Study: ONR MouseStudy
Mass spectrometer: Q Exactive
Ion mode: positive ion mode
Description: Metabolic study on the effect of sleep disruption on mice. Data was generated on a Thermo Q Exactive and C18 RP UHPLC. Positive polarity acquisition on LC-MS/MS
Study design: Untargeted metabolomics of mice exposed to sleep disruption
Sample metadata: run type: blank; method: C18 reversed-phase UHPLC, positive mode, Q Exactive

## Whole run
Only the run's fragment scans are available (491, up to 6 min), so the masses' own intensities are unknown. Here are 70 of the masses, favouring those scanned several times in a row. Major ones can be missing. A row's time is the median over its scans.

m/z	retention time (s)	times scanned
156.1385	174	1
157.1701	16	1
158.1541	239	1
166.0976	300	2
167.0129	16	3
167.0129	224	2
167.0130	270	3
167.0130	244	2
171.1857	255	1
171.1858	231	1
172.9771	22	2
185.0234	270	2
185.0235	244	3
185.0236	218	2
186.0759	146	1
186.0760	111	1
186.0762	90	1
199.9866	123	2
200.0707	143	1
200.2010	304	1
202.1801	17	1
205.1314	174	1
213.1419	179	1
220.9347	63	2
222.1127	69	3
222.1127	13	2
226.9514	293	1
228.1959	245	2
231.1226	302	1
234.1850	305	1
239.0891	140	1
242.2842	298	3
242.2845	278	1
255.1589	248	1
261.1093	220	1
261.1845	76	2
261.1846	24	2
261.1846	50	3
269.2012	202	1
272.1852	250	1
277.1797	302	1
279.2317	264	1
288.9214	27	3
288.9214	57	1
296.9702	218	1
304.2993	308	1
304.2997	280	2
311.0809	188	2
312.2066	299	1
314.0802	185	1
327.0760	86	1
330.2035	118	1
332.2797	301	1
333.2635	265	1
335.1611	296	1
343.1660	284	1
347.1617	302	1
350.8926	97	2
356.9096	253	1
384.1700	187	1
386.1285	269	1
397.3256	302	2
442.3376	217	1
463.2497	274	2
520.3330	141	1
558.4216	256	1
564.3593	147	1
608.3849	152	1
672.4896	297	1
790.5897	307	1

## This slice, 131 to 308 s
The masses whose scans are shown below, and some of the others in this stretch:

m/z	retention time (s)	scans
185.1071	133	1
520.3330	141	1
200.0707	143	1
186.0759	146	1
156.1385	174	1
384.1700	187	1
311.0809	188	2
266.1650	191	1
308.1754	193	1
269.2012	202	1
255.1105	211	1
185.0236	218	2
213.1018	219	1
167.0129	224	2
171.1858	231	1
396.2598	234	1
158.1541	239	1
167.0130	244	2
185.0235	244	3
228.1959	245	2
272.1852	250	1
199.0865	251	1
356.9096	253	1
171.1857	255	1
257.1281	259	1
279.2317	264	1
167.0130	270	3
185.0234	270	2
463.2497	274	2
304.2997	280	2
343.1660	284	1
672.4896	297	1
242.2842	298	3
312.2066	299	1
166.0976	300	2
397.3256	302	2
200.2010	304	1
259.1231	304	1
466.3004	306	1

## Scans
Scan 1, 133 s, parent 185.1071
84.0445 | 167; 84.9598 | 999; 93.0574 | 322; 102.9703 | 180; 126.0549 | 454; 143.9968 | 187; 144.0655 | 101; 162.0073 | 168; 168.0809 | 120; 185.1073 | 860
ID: Tentative composition C12H13N2+. This spectrum alone may not be enough to confirm it. Some main peaks are unassigned, so the spectrum may be mixed.

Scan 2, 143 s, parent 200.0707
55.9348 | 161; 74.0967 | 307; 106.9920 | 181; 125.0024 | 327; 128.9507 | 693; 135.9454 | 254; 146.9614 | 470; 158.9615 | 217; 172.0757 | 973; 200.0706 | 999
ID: Tentative composition C12H10NO2+. This spectrum alone may not be enough to confirm it. Some main peaks are unassigned, so the spectrum may be mixed.

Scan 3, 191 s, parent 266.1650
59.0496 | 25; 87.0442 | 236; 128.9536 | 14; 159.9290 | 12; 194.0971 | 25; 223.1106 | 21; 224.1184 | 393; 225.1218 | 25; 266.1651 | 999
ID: Precursor loses C3H6 to 224.1184. No formula scored well. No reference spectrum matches.

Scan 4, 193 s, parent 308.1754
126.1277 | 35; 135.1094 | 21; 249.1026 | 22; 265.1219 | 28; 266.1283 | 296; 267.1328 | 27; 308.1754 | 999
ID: Likely formula C19H21N3O ([M+H]+, ion C19H22N3O+). Estimated probability 0.78.
Assigned peaks:
308.1754 precursor
266.1283 C16H16N3O+
249.1026 C16H13N2O+
126.1277 C8H16N+

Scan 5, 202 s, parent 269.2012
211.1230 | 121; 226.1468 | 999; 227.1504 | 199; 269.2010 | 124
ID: Likely formula C18H24N2 ([M+H]+, ion C18H25N2+). Estimated probability 1.00.
Assigned peaks:
269.2010 precursor
226.1468 C15H18N2+•
211.1230 C14H15N2+
Chance of each structure for C18H24N2 [M+H]+:
4-N-phenyl-1-N,4-N-di(propan-2-yl)benzene-1,4-diamine, CC(C)Nc1ccc(N(c2ccccc2)C(C)C)cc1 (22%)
N-propan-2-yl-4-[4-(propan-2-ylamino)phenyl]aniline, CC(C)Nc1ccc(-c2ccc(NC(C)C)cc2)cc1 (3%)
not listed (75%)

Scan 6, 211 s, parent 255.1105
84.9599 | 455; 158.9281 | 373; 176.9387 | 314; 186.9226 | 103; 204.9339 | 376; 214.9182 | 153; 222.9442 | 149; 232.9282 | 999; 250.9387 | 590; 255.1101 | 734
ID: Reads as inorganic or metal-containing ion. Estimated probability 0.80.

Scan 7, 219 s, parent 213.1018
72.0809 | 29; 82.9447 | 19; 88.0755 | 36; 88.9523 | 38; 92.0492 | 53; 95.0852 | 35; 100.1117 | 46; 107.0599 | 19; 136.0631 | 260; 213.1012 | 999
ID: Tentative composition C13H13N2O+. Estimated probability 0.65.
Assigned peaks:
213.1012 precursor
136.0631 C7H8N2O+•
107.0599 C6H7N2+
92.0492 C6H6N+
Chance of each structure for C13H12N2O [M+H]+:
N-(4-anilinophenyl)formamide, O=CNc1ccc(Nc2ccccc2)cc1 (25%)
not listed (75%)

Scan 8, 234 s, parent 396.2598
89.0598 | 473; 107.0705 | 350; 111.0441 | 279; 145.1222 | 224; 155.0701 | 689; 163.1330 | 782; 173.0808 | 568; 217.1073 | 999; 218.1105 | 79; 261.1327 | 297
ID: Likely formula C18H34O8 ([M+NH4]+, ion C18H38NO8+). Estimated probability 0.99.
Assigned peaks:
217.1073 C10H17O5+
173.0808 C8H13O4+
163.1330 C8H19O3+
155.0701 C8H11O3+
145.1222 C8H17O2+
111.0441 C6H7O2+
107.0705 C4H11O3+
89.0598 C4H9O2+
Chance of each structure for C18H34O8 [M+NH4]+:
CCCCOCCOCCOC(=O)CCCCC(=O)OCCOCCO (in silico) (19%)
not listed (81%)

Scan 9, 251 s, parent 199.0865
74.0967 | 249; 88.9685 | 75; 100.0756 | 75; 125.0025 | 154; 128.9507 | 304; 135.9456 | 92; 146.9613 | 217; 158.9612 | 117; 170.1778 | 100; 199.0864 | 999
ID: Likely formula C12H10N2O ([M+H]+, ion C12H11N2O+).

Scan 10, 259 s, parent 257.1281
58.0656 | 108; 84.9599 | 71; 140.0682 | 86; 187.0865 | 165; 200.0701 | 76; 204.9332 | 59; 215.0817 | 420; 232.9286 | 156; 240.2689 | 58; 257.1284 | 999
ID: The ion is C15H17N2O2+. Estimated probability 0.98.
Assigned peaks:
257.1284 precursor
215.0817 C12H11N2O2+
200.0701 C12H10NO2+
187.0865 C11H11N2O+
58.0656 C3H8N+

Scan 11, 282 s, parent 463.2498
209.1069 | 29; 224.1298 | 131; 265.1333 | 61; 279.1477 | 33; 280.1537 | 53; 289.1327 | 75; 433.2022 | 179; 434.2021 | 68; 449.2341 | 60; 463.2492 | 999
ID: The ion is C30H31N4O+. Estimated probability 0.94.
Assigned peaks:
463.2492 precursor
449.2341 C29H29N4O+
433.2022 C28H25N4O+
289.1327 C19H17N2O+
279.1477 C18H19N2O+
265.1333 C17H17N2O+
224.1298 C15H16N2+•
209.1069 C14H13N2+

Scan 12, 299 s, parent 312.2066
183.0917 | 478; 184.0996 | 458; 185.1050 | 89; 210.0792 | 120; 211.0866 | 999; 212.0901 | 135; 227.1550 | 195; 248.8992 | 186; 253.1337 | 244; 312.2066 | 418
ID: Tentative composition C19H26N3O+. Estimated probability 0.58.
Assigned peaks:
312.2066 precursor
253.1337 C16H17N2O+
227.1550 C15H19N2+
211.0866 C13H11N2O+
210.0792 C13H10N2O+•
184.0996 C12H12N2+•
183.0917 C12H11N2+

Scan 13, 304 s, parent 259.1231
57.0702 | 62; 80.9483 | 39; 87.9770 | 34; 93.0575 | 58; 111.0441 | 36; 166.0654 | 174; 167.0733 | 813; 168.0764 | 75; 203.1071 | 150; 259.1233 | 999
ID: Likely formula C18H14N2 ([M+H]+, ion C18H15N2+). Estimated probability 0.96. Class: Indoles and derivatives.
Assigned peaks:
259.1233 precursor
167.0733 C12H9N+•
166.0654 C12H8N+
Chance of each structure for C18H14N2 [M+H]+:
N-phenylcarbazol-9-amine, c1ccc(Nn2c3ccccc3c3ccccc32)cc1 (39%)
not listed (61%)

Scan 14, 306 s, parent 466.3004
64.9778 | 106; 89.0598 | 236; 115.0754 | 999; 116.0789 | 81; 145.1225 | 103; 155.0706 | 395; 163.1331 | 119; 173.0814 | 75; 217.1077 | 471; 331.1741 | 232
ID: Likely formula C22H40O9 ([M+NH4]+, ion C22H44NO9+). Estimated probability 0.97.
Assigned peaks:
217.1077 C10H17O5+
173.0814 C8H13O4+
163.1331 C8H19O3+
155.0706 C8H11O3+
145.1225 C8H17O2+
115.0754 C6H11O2+
89.0598 C4H9O2+
Chance of each structure for C22H40O9 [M+NH4]+:
CCCCOCCOCCOC(=O)CCCCC(=O)OCCOCCOC(=O)CCC (in silico) (13%)
not listed (87%)

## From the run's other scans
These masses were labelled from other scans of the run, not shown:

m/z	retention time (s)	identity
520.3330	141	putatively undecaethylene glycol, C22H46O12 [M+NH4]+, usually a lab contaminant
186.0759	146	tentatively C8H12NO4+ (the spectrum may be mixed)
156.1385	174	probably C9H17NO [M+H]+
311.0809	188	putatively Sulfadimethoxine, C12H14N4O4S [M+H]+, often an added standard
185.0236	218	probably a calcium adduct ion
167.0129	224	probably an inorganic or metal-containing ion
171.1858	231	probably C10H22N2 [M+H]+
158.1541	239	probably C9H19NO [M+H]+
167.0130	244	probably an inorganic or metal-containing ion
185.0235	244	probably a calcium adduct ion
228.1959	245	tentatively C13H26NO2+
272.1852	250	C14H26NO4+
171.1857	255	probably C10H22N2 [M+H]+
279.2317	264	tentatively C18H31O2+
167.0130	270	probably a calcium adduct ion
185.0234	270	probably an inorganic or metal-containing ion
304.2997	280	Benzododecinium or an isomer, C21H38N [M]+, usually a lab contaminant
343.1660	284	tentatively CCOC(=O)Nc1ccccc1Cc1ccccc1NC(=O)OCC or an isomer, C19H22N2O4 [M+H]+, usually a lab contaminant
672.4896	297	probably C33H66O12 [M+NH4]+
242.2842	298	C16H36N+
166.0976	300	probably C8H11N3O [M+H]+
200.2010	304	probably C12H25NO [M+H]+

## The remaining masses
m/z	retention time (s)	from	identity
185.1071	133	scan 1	tentatively C12H13N2+ (the spectrum may be mixed)
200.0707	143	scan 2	tentatively C12H10NO2+ (the spectrum may be mixed)
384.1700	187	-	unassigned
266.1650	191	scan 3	unassigned
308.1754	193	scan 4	probably C19H21N3O [M+H]+
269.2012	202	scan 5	probably C18H24N2 [M+H]+
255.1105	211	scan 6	probably an inorganic or metal-containing ion
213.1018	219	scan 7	tentatively C13H13N2O+
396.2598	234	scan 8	probably C18H34O8 [M+NH4]+
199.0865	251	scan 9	probably C12H10N2O [M+H]+
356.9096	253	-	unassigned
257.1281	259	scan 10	C15H17N2O2+
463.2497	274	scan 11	C30H31N4O+
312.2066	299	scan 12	tentatively C19H26N3O+
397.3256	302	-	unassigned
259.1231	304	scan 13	probably C18H14N2 [M+H]+
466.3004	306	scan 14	probably C22H40O9 [M+NH4]+